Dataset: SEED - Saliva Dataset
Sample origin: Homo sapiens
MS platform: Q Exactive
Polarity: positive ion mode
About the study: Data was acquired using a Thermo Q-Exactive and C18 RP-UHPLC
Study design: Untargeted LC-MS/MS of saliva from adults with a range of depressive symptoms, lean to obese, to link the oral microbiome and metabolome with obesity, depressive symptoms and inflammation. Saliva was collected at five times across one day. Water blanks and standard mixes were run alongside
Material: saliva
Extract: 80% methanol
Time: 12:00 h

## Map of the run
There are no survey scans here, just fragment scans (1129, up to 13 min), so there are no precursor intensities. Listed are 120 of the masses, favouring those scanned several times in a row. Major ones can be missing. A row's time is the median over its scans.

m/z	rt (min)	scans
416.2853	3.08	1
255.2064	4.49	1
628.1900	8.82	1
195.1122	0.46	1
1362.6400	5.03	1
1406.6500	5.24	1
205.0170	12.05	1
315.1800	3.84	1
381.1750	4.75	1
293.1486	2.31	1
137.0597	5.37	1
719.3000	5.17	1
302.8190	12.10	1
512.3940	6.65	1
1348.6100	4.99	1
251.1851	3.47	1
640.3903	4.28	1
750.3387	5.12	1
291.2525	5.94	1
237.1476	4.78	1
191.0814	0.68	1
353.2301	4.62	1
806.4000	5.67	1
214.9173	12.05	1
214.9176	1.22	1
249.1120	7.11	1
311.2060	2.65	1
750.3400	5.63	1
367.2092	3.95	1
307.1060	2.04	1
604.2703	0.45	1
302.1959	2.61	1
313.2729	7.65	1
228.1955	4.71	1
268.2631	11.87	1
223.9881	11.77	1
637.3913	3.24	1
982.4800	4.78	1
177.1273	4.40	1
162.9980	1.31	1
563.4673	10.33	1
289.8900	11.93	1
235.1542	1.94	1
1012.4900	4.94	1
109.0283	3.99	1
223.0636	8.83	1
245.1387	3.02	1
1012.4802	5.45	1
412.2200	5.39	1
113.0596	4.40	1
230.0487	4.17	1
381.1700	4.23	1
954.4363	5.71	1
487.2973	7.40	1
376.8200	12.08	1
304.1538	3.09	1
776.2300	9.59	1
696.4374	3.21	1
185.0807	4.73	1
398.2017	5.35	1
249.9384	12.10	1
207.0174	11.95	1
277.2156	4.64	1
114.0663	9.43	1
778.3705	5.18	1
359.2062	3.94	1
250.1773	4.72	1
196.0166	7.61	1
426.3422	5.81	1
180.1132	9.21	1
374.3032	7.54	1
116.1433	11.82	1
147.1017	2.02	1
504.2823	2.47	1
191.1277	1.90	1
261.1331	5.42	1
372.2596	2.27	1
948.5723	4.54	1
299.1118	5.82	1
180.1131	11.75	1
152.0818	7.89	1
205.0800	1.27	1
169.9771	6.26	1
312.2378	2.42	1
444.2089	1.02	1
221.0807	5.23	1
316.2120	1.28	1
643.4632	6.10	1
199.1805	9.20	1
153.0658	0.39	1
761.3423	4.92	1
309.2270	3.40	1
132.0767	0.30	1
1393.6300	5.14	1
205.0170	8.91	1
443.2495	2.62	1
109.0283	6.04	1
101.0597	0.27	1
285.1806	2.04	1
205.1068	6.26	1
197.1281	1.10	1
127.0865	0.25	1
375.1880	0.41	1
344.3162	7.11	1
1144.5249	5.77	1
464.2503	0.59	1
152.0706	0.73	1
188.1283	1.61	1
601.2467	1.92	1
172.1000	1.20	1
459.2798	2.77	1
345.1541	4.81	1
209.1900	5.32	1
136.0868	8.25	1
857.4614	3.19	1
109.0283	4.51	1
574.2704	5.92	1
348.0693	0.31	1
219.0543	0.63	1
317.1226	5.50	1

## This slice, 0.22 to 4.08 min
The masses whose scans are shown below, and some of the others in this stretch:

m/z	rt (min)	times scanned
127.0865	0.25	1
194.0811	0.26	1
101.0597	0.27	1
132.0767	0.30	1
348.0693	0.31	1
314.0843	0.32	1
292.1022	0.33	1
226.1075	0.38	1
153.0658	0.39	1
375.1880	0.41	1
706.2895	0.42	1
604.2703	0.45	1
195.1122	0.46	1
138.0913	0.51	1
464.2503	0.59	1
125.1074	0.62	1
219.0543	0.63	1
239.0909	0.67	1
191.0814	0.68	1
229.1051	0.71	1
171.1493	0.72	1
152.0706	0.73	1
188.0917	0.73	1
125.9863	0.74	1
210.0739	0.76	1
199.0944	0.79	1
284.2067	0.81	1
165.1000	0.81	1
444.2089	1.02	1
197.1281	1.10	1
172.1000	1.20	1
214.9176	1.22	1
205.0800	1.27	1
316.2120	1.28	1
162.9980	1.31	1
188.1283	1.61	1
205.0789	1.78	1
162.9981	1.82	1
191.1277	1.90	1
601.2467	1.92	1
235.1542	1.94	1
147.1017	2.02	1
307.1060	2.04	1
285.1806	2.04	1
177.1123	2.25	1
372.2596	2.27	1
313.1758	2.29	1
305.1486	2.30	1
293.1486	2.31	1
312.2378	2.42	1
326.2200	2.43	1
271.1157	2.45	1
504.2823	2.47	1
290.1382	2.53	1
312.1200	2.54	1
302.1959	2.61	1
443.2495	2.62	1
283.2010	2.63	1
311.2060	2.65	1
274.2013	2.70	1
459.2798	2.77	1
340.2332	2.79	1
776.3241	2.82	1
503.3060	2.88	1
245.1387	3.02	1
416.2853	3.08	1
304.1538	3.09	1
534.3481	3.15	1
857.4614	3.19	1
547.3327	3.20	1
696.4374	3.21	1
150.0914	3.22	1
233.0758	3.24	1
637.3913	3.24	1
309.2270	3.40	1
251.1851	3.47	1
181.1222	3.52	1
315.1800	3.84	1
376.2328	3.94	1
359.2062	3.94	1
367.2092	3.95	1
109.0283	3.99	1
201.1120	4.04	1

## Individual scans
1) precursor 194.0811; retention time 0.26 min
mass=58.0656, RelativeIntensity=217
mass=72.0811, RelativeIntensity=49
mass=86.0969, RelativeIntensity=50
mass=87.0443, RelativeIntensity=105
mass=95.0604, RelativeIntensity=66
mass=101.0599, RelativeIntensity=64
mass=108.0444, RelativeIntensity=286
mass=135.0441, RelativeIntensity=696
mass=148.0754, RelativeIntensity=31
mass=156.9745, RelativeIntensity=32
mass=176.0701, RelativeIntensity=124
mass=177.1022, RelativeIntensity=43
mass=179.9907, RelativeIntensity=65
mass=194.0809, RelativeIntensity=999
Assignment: Composition C10H12NO3+; not identified further. (p = 0.98).
Assigned peaks: 58.0656: C3H8N+; 87.0443: C4H7O2+; 101.0599: C5H9O2+; 108.0444: C6H6NO+; 135.0441: C8H7O2+; 148.0754: C9H10NO+; 176.0701: C10H10NO2+; 194.0809: C10H12NO3+ precursor

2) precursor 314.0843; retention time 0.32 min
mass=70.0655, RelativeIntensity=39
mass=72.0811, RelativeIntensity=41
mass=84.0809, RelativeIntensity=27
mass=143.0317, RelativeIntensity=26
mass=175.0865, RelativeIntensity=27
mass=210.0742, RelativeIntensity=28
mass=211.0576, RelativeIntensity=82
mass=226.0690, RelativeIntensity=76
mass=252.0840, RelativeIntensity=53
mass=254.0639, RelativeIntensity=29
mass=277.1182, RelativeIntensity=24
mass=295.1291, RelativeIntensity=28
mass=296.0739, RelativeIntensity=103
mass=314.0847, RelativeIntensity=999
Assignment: Composition C11H17NNaO8+; not identified further. (p = 0.91).
Assigned peaks: 70.0655: C4H8N+; 72.0811: C4H10N+; 84.0809: C5H10N+; 143.0317: C4H8NaO4+; 210.0742: C8H13NNaO4+; 211.0576: C8H12NaO5+; 226.0690: C8H13NNaO5+; 252.0840: C10H15NNaO5+; 254.0639: C9H13NNaO6+; 296.0739: C11H15NNaO7+; 314.0847: C11H17NNaO8+ precursor

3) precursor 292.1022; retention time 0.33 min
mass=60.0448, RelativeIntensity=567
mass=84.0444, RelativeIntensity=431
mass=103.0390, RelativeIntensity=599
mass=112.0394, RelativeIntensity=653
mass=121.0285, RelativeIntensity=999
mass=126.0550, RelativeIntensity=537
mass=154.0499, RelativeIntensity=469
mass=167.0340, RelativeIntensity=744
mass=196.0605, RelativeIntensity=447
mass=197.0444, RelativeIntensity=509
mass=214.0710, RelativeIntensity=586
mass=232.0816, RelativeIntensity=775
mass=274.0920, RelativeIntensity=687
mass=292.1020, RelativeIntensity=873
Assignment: [M+H-H2O]+ of N-acetylneuraminate (C11H19NO9); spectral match. CC(O)=NC1C(O)CC(O)(C(=O)O)OC1C(O)C(O)CO.
Assigned peaks: 60.0448: C2H6NO+; 84.0444: C4H6NO+; 103.0390: C4H7O3+; 112.0394: C5H6NO2+; 121.0285: C7H5O2+; 126.0550: C6H8NO2+; 154.0499: C7H8NO3+; 167.0340: C8H7O4+; 196.0605: C9H10NO4+; 197.0444: C9H9O5+; 214.0710: C9H12NO5+; 232.0816: C9H14NO6+; 274.0920: C11H16NO7+; 292.1020: C11H18NO8+ precursor

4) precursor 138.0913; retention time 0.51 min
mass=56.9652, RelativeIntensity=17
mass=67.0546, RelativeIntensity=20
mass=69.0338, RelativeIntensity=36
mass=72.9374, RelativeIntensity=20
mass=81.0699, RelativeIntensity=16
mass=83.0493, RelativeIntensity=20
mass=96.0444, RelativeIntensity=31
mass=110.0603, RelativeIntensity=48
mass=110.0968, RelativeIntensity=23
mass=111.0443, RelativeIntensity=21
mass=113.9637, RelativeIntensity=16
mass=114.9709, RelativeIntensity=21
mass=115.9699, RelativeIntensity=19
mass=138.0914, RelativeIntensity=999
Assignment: Composition C8H12NO+; not identified further. (p = 0.96).
Assigned peaks: 67.0546: C5H7+; 69.0338: C4H5O+; 81.0699: C6H9+; 83.0493: C5H7O+; 96.0444: C5H6NO+; 110.0603: C6H8NO+; 110.0968: C7H12N+; 138.0914: C8H12NO+ precursor

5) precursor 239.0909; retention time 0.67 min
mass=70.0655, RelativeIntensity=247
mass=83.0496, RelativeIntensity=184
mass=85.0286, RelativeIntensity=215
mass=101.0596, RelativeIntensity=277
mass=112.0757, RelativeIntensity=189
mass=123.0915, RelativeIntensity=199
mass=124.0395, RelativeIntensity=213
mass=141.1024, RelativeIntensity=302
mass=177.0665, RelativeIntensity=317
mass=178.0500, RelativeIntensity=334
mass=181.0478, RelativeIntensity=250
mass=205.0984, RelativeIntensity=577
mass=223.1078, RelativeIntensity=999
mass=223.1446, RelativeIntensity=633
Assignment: By mass alone: 123.0915 C7H11N2+, 101.0596 C5H9O2+, 85.0286 C4H5O2+, 83.0496 C5H7O+, 70.0655 C4H8N+. Possible markers: 70.0655 (proline immonium). No formula scored well. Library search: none.

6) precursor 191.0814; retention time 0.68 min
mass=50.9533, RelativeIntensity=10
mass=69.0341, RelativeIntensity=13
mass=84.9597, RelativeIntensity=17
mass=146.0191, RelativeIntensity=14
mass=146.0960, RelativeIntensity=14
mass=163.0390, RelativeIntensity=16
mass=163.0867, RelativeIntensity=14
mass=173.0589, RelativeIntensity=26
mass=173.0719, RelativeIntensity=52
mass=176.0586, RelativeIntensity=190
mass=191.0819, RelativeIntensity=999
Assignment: Ion C10H11N2O2+, likely [M+H]+ of C10H10N2O2; structure open. (p = 0.90).
Candidates for C10H10N2O2 [M+H]+, with the chance of each: 7-methoxy-2-methylquinazolin-6-ol, COc1cc2nc(C)ncc2cc1O (0.12); 3-ethyl-4-hydroxy-1H-1,7-naphthyridin-2-one, CCc1c(O)c2ccncc2[nH]c1=O (0.04); 1,5-dimethyl-1,5-naphthyridine-4,8-dione, Cn1ccc(=O)c2c1c(=O)ccn2C (0.04); 2,3-dimethoxyquinoxaline, COc1nc2ccccc2nc1OC (0.04); not listed (0.76)
Assigned peaks: 69.0341: C4H5O+; 163.0867: C9H11N2O+; 173.0719: C10H9N2O+; 176.0586: C9H8N2O2+•; 191.0819: C10H11N2O2+ precursor

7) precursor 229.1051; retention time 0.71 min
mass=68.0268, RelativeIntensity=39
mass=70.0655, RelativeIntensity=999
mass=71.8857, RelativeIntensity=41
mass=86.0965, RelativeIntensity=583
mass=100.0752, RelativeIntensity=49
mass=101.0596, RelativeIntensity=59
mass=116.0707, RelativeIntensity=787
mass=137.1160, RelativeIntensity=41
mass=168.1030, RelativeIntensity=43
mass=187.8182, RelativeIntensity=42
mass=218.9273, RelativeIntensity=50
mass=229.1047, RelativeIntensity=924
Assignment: By mass alone: 101.0596 C5H9O2+, 86.0965 C5H12N+, 70.0655 C4H8N+. Possible markers: 86.0965 (leucine or isoleucine immonium), 70.0655 (proline immonium). No formula scored well. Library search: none.

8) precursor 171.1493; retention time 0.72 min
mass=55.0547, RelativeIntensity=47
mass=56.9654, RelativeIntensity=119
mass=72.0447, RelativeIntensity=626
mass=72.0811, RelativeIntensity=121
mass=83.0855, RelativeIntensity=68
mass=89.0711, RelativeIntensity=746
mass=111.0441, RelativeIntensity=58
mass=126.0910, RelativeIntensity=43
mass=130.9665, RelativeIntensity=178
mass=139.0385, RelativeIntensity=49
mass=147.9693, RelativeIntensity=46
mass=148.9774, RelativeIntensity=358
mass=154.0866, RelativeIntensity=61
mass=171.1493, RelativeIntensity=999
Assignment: [M+H]+ of C9H18N2O; best candidate, uncertain: 3-Cyclohexyl-1,1-dimethylurea, CN(C)C(=O)NC1CCCCC1. (p = 0.57).
Candidates for C9H18N2O [M+H]+, with the chance of each: 3-Cyclohexyl-1,1-dimethylurea, CN(C)C(=O)NC1CCCCC1 (0.57); not listed (0.43)
Assigned peaks: 55.0547: C4H7+; 72.0447: C3H6NO+; 72.0811: C4H10N+; 83.0855: C6H11+; 89.0711: C3H9N2O+; 126.0910: C7H12NO+; 171.1493: C9H19N2O+ precursor

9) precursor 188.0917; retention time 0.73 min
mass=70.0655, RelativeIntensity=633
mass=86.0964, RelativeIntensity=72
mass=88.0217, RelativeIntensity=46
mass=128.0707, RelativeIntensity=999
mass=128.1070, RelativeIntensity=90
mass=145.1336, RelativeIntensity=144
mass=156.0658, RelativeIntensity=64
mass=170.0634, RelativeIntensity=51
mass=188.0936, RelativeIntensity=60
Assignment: Ion C8H14NO4+, likely [M+H]+ of C8H13NO4; structure open. (p = 0.94).
Candidates for C8H13NO4 [M+H]+, with the chance of each: methyl 1-(2-hydroxyacetyl)pyrrolidine-2-carboxylate, COC(=O)C1CCCN1C(=O)CO (0.14); not listed (0.86)
Assigned peaks: 70.0655: C4H8N+; 86.0964: C5H12N+; 128.0707: C6H10NO2+; 156.0658: C7H10NO3+; 188.0936: C8H14NO4+ precursor

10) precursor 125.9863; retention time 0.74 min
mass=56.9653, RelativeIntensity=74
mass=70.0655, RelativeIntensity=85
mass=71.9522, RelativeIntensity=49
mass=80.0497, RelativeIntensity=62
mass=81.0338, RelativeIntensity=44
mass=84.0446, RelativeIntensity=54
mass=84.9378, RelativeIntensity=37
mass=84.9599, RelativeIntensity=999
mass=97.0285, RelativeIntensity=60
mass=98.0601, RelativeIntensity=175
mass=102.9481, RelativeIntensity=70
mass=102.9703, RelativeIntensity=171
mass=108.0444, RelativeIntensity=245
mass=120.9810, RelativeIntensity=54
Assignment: Probably not a sample metabolite as such: calcium adduct ion, CaC3H4NO2+. (p = 0.65)

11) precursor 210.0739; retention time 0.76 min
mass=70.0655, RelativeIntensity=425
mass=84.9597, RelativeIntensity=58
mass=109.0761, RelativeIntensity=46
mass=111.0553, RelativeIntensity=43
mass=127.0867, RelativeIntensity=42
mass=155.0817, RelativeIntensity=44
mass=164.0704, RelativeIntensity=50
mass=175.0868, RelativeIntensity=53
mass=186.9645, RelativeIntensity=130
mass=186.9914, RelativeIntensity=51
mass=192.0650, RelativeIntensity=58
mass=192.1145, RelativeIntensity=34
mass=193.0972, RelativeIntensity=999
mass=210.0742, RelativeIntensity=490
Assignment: Comes out with scan 9, and the two masses fit one molecule, C8H13NO4, as [M+H]+ there and [M+Na]+ here. That would make the ion C8H13NNaO4+.

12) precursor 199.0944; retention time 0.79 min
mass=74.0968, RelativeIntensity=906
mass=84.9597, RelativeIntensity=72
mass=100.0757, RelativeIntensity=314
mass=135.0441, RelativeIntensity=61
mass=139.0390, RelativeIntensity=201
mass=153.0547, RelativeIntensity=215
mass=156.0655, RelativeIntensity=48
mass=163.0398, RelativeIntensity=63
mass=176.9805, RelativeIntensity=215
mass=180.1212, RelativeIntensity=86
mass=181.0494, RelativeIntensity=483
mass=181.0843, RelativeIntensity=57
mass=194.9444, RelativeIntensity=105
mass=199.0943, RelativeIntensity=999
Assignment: Best ion formula, uncertain: C8H16NaO4+. This ion alone may not settle the call. Some main peaks are unassigned, so the spectrum may be mixed.

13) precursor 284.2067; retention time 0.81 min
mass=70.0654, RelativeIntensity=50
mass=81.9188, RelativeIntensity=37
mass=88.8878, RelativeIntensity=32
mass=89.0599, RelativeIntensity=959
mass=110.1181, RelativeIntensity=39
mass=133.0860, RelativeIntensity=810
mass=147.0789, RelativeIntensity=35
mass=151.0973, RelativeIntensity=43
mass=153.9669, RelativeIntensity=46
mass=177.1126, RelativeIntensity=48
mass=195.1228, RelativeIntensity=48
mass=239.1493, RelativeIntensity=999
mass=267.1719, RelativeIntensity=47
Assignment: [M+NH4]+ of C12H26O6; best candidate, uncertain: 3,6,9,12,15-Pentaoxaheptadecan-1-ol, CCOCCOCCOCCOCCOCCO. (p = 0.54).
Candidates for C12H26O6 [M+NH4]+, with the chance of each: 3,6,9,12,15-Pentaoxaheptadecan-1-ol, CCOCCOCCOCCOCCOCCO (0.54); not listed (0.46)
Assigned peaks: 89.0599: C4H9O2+; 133.0860: C6H13O3+; 151.0973: C6H15O4+; 195.1228: C8H19O5+; 239.1493: C10H23O6+

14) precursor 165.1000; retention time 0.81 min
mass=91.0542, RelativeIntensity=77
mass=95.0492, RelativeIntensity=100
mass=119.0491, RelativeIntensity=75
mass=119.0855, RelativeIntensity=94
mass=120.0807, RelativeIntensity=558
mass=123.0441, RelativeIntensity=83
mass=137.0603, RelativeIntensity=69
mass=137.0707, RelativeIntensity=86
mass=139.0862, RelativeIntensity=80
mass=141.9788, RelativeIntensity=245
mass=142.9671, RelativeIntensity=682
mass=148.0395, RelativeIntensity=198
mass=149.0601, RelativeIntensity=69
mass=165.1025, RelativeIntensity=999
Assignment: By mass alone: 137.0707 C7H9N2O+. No formula scored well. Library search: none.

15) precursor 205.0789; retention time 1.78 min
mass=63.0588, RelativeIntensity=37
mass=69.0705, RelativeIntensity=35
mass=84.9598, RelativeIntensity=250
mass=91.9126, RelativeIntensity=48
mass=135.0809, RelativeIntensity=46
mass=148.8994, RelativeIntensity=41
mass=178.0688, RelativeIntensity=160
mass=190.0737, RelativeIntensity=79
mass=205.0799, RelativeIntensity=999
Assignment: Losses from the precursor: HCN to 178.0688. No formula scored well. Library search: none.

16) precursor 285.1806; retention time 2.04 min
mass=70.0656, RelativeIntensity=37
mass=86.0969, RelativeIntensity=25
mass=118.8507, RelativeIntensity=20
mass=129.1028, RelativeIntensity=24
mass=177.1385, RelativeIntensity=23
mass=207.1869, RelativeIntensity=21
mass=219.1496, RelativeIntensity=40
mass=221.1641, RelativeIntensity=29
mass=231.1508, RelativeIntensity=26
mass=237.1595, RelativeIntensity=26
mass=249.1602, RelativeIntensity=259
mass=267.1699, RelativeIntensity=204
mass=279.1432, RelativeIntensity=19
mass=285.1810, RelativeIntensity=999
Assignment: Ion C14H25N2O4+, likely [M+H]+ of C14H24N2O4; structure open. (p = 0.90).
Candidates for C14H24N2O4 [M+H]+, with the chance of each: CC(C)(C)CCc1cn2c(n1)C(O)C(O)C(O)C2CO (0.16); CCCCCCc1cnc(C(O)C(O)C(O)CO)cn1 (in silico) (0.03); not listed (0.81)
Assigned peaks: 70.0656: C4H8N+; 86.0969: C5H12N+; 129.1028: C6H13N2O+; 177.1385: C11H17N2+; 219.1496: C13H19N2O+; 221.1641: C13H21N2O+; 237.1595: C13H21N2O2+; 249.1602: C14H21N2O2+; 267.1699: C14H23N2O3+; 285.1810: C14H25N2O4+ precursor

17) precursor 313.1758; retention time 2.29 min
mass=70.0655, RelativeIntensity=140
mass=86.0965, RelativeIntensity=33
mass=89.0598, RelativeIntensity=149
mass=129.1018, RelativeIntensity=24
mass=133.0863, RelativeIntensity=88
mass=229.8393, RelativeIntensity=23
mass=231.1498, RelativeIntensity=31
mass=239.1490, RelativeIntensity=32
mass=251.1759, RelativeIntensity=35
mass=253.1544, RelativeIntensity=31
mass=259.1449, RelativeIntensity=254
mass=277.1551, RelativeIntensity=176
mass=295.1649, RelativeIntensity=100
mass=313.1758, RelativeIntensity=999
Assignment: Ion C15H25N2O5+, likely [M+H]+ of C15H24N2O5; structure open. (p = 0.82).
Assigned peaks: 70.0655: C4H8N+; 86.0965: C5H12N+; 89.0598: C4H9O2+; 129.1018: C6H13N2O+; 133.0863: C6H13O3+; 231.1498: C14H19N2O+; 251.1759: C14H23N2O2+; 253.1544: C13H21N2O3+; 259.1449: C15H19N2O2+; 277.1551: C15H21N2O3+; 295.1649: C15H23N2O4+; 313.1758: C15H25N2O5+ precursor

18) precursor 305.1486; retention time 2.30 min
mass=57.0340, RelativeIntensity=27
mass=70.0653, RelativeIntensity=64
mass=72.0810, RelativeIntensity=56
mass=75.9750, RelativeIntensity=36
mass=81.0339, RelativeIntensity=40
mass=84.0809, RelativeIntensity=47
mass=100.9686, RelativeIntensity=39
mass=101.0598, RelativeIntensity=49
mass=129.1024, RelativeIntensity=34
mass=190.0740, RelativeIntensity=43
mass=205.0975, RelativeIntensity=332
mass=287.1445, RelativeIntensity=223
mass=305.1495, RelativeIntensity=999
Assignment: By mass alone: 129.1024 C6H13N2O+, 101.0598 C5H9O2+, 84.0809 C5H10N+, 81.0339 C5H5O+, 72.0810 C4H10N+, 70.0653 C4H8N+, 57.0340 C3H5O+. Possible markers: 70.0653 (proline immonium). No formula scored well. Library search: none.

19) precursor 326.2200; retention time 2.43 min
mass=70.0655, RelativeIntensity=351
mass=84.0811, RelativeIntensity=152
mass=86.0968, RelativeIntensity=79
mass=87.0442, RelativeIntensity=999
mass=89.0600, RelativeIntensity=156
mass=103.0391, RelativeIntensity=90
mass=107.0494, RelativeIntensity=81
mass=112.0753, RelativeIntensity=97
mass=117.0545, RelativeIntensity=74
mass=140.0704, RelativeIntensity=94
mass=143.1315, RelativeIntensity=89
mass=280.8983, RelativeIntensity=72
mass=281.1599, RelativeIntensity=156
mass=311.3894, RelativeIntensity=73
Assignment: By mass alone: 117.0545 C5H9O3+, 107.0494 C7H7O+, 103.0391 C4H7O3+, 89.0600 C4H9O2+, 87.0442 C4H7O2+, 86.0968 C5H12N+, 84.0811 C5H10N+, 70.0655 C4H8N+. Possible markers: 89.0600 (polyethylene glycol unit), 84.0811 (lysine or pipecolate immonium), 70.0655 (proline immonium). No formula scored well. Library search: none.

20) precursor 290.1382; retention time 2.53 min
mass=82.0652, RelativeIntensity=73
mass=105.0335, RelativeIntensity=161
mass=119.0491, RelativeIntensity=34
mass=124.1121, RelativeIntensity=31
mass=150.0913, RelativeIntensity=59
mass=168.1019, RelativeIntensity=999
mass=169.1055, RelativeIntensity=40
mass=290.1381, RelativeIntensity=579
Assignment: Benzoylecgonine, C16H19NO4, [M+H]+, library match (level 2). SMILES CN1C2CCC1C(C(=O)O)C(OC(=O)c1ccccc1)C2 A positional isomer or stereoisomer could give the same spectrum.
Assigned peaks: 82.0652: C5H8N+; 105.0335: C7H5O+ benzoyl; 119.0491: C8H7O+; 124.1121: C8H14N+; 150.0913: C9H12NO+; 168.1019: C9H14NO2+ (piece *C1CC2CCC(C1C(=O)O)N2C); 290.1381: C16H20NO4+ precursor

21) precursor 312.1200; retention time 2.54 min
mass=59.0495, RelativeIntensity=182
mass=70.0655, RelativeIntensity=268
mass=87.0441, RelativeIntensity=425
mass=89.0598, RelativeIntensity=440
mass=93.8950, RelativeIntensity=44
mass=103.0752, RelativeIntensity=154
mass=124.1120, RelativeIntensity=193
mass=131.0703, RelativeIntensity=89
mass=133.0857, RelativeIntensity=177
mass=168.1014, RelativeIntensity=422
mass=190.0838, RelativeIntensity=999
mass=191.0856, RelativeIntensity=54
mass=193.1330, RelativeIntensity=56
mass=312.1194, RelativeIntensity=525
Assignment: Elutes with scan 20, and the two masses fit one molecule, C16H19NO4, as [M+H]+ there and [M+Na]+ here. So this ion is probably C16H19NNaO4+.
Candidates for C16H19NO4 [M+Na]+, with the chance of each: Benzoylecgonine, CN1C2CCC1C(C(=O)O)C(OC(=O)c1ccccc1)C2 (0.33); Norcocaine, COC(=O)C1C2CCC(CC1OC(=O)c1ccccc1)N2 (0.23); not listed (0.44)
Assigned peaks: 59.0495: C3H7O+; 70.0655: C4H8N+; 87.0441: C4H7O2+; 103.0752: C5H11O2+; 124.1120: C8H14N+; 131.0703: C6H11O3+; 168.1014: C9H14NO2+; 190.0838: C9H13NNaO2+; 312.1194: C16H19NNaO4+ precursor

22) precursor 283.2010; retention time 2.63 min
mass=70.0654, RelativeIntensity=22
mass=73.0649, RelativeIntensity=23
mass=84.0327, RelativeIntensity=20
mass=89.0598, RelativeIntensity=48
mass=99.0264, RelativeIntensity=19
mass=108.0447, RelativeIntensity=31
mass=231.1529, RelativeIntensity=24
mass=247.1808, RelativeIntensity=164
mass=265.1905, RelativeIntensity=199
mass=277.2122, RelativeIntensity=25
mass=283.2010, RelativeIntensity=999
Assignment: Ion C15H27N2O3+, likely [M+H]+ of C15H26N2O3; structure open. (p = 0.86).
Candidates for C15H26N2O3 [M+H]+, with the chance of each: Cadiamine, OCC1CC(C2CCCC(O)=N2)CN2CCC(O)CC12 (0.12); not listed (0.88)
Assigned peaks: 70.0654: C4H8N+; 73.0649: C4H9O+; 108.0447: C6H6NO+; 247.1808: C15H23N2O+; 265.1905: C15H25N2O2+; 283.2010: C15H27N2O3+ precursor

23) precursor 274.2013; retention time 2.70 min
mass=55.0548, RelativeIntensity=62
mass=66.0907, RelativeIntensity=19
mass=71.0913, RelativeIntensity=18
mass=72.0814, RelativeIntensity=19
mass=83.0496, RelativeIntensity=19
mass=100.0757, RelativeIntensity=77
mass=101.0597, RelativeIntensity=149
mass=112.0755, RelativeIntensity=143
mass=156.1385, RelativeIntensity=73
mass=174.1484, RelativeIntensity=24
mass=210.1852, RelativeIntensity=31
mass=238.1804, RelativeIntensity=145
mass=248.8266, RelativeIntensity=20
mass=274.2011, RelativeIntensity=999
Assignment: Composition C14H28NO4+; not identified further. (p = 1.00).
Assigned peaks: 55.0548: C4H7+; 72.0814: C4H10N+; 83.0496: C5H7O+; 100.0757: C5H10NO+; 101.0597: C5H9O2+; 112.0755: C6H10NO+; 156.1385: C9H18NO+; 174.1484: C9H20NO2+; 210.1852: C13H24NO+; 238.1804: C14H24NO2+; 274.2011: C14H28NO4+ precursor

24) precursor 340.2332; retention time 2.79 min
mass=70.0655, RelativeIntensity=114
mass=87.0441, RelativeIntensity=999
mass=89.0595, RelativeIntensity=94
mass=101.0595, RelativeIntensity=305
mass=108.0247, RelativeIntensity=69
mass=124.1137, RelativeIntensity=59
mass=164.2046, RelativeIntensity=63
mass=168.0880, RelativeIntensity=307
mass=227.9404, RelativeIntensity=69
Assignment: Ion C15H34NO7+, likely [M+NH4]+ of C15H30O7; structure open. (p = 0.93).
Assigned peaks: 87.0441: C4H7O2+; 89.0595: C4H9O2+; 101.0595: C5H9O2+

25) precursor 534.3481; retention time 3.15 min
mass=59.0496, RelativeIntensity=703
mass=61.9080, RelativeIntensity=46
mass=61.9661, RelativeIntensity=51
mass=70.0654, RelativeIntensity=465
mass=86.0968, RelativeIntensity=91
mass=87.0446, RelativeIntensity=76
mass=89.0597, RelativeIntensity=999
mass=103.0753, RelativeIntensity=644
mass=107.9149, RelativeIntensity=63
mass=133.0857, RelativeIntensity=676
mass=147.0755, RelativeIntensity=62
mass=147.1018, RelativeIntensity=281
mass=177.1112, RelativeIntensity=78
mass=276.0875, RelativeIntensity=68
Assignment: Composition C23H52NO12+; not identified further. (p = 0.99). Likely class: Organooxygen compounds.
Assigned peaks: 59.0496: C3H7O+; 87.0446: C4H7O2+; 89.0597: C4H9O2+; 103.0753: C5H11O2+; 133.0857: C6H13O3+; 147.1018: C7H15O3+; 177.1112: C8H17O4+

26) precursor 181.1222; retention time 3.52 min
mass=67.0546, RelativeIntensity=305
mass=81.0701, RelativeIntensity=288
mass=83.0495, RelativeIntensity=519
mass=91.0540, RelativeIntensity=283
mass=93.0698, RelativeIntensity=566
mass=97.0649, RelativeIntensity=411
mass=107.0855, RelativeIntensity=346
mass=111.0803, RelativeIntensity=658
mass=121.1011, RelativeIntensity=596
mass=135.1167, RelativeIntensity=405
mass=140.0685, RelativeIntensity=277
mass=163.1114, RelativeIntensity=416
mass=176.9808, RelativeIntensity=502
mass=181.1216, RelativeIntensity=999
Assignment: Composition C11H17O2+; not identified further. (p = 1.00).
Assigned peaks: 67.0546: C5H7+; 81.0701: C6H9+; 83.0495: C5H7O+; 91.0540: C7H7+; 93.0698: C7H9+; 97.0649: C6H9O+; 107.0855: C8H11+; 111.0803: C7H11O+; 121.1011: C9H13+; 135.1167: C10H15+; 163.1114: C11H15O+; 181.1216: C11H17O2+ precursor

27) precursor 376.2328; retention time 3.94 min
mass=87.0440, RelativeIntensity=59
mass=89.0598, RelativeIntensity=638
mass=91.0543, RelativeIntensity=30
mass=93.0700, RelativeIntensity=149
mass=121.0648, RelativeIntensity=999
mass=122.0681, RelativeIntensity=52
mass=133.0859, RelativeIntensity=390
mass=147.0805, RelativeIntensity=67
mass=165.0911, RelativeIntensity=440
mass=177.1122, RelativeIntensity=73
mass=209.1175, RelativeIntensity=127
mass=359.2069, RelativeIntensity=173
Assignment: [M+NH4]+ of C18H30O7, probably OCCOCCOCCOCCOCCOCCOc1ccccc1. (p = 0.78).
Candidates for C18H30O7 [M+NH4]+, with the chance of each: OCCOCCOCCOCCOCCOCCOc1ccccc1 (0.78); not listed (0.22)
Assigned peaks: 87.0440: C4H7O2+; 89.0598: C4H9O2+ (piece *CCOCCO); 93.0700: C7H9+; 121.0648: C8H9O+ (piece *CCOc1ccccc1); 133.0859: C6H13O3+ (piece *CCOCCOCCO); 147.0805: C10H11O+; 165.0911: C10H13O2+ (piece *CCOCCOc1ccccc1); 177.1122: C8H17O4+ (piece *CCOCCOCCOCCO); 359.2069: C18H31O7+

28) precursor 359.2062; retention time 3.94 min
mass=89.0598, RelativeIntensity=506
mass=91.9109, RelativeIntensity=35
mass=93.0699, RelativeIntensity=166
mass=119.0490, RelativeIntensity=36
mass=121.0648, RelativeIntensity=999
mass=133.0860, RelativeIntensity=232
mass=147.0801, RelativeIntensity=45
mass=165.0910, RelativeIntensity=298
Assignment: Appears at about the same time as scan 27, and together they fit one molecule, C18H30O7, as [M+NH4]+ there and [M+H]+ here. So this ion is probably C18H31O7+.
Assigned peaks: 89.0598: C4H9O2+; 93.0699: C7H9+; 121.0648: C8H9O+; 133.0860: C6H13O3+; 147.0801: C10H11O+; 165.0910: C10H13O2+

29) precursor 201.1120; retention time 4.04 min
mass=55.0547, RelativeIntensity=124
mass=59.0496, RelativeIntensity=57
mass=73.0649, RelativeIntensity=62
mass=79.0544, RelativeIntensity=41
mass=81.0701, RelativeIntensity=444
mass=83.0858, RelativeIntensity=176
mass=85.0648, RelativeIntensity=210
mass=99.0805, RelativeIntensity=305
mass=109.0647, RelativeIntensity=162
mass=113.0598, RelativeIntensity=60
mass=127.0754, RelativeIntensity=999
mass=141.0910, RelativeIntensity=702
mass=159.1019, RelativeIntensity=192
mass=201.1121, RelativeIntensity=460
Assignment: Composition C10H17O4+; not identified further. (p = 0.99).
Assigned peaks: 55.0547: C4H7+; 59.0496: C3H7O+; 73.0649: C4H9O+; 79.0544: C6H7+; 81.0701: C6H9+; 83.0858: C6H11+; 85.0648: C5H9O+; 99.0805: C6H11O+; 109.0647: C7H9O+; 113.0598: C6H9O2+; 127.0754: C7H11O2+; 141.0910: C8H13O2+; 159.1019: C8H15O3+; 201.1121: C10H17O4+ precursor

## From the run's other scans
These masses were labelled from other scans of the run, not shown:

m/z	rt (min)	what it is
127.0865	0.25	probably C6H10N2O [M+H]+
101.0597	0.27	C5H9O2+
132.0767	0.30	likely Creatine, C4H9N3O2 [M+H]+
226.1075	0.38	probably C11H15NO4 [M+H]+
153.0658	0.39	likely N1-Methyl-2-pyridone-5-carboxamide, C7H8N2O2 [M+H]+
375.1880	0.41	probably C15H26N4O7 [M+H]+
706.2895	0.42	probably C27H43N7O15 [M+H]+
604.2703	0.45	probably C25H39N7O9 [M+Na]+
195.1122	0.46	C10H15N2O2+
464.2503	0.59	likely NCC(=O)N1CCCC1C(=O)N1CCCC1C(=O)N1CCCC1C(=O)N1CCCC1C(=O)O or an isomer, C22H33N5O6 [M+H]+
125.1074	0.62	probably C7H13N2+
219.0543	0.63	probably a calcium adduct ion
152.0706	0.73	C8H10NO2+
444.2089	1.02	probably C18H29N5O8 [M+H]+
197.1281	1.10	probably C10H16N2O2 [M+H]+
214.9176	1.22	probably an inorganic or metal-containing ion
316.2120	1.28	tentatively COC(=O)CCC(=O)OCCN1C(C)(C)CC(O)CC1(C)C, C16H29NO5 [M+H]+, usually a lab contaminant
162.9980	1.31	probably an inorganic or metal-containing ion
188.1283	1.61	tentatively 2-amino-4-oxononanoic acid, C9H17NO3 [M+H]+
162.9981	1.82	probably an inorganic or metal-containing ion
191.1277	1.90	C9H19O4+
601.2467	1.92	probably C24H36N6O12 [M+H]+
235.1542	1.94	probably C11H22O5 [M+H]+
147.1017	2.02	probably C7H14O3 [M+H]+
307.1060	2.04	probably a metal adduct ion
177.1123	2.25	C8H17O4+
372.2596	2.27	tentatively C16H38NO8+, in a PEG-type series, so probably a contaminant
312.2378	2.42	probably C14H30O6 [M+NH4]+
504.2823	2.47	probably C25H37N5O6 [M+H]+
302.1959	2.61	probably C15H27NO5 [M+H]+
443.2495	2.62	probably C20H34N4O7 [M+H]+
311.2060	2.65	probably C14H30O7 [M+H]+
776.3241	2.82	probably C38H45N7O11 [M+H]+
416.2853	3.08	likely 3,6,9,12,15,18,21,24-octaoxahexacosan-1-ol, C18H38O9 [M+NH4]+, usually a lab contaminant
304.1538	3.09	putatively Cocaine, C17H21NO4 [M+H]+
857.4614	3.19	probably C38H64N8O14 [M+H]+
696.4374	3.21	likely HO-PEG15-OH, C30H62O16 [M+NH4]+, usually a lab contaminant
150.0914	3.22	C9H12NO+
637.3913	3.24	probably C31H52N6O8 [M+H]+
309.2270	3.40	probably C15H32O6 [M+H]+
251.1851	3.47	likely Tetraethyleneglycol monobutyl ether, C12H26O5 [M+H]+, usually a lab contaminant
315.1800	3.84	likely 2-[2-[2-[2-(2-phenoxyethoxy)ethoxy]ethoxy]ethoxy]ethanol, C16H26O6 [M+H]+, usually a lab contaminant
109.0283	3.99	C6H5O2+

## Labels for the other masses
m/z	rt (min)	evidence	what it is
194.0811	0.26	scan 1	C10H12NO3+
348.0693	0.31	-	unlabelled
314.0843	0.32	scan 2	C11H17NNaO8+
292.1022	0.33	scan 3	putatively N-acetylneuraminate, C11H19NO9 [M+H-H2O]+
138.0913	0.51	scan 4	C8H12NO+
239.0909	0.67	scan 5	unlabelled
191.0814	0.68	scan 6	probably C10H10N2O2 [M+H]+
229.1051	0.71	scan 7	unlabelled
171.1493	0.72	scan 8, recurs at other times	tentatively 3-Cyclohexyl-1,1-dimethylurea, C9H18N2O [M+H]+ (perhaps background, or a peak's tail)
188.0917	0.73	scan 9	probably C8H13NO4 [M+H]+
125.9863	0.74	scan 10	probably a calcium adduct ion
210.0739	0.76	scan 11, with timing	probably [M+Na]+ of the molecule that gives 188.0917 (C8H13NO4)
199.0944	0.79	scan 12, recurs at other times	tentatively C8H16NaO4+ (the spectrum may be mixed) (perhaps background, or a peak's tail)
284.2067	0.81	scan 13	tentatively 3,6,9,12,15-Pentaoxaheptadecan-1-ol, C12H26O6 [M+NH4]+, usually a lab contaminant
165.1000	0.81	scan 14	unlabelled
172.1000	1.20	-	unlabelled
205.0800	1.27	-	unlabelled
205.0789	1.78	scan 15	unlabelled
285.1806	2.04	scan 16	probably C14H24N2O4 [M+H]+
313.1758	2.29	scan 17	probably C15H24N2O5 [M+H]+
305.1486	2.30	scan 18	unlabelled
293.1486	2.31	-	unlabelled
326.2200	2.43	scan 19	unlabelled
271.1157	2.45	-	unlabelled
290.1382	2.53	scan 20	putatively Benzoylecgonine, C16H19NO4 [M+H]+
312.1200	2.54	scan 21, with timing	probably [M+Na]+ of the molecule that gives 290.1382 (putatively Benzoylecgonine)
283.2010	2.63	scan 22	probably C15H26N2O3 [M+H]+
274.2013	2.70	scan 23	C14H28NO4+
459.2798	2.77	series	likely an ethoxylated polymer, in a series with steps of C2H4O
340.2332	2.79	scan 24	probably C15H30O7 [M+NH4]+
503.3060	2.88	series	likely an ethoxylated polymer, in a series with steps of C2H4O
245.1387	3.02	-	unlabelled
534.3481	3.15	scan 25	C23H52NO12+
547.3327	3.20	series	likely an ethoxylated polymer, in a series with steps of C2H4O
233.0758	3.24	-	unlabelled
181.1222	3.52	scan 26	C11H17O2+
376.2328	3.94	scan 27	likely OCCOCCOCCOCCOCCOCCOc1ccccc1, C18H30O7 [M+NH4]+, usually a lab contaminant
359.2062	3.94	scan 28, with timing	probably [M+H]+ of the molecule that gives 376.2328 (likely OCCOCCOCCOCCOCCOCCOc1ccccc1), usually a lab contaminant
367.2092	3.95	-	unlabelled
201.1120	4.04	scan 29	C10H17O4+

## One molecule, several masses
- At 0.73 min, 2 masses probably come from one molecule, C8H13NO4: 188.0917 [M+H]+ and 210.0739 [M+Na]+.
- At 2.53 min, 2 masses probably come from one molecule, putatively Benzoylecgonine (C16H19NO4): 290.1382 [M+H]+ and 312.1200 [M+Na]+.
- At 3.94 min, 2 masses probably come from one molecule, likely OCCOCCOCCOCCOCCOCCOc1ccccc1 (C18H30O7), usually a lab contaminant: 376.2328 [M+NH4]+ and 359.2062 [M+H]+.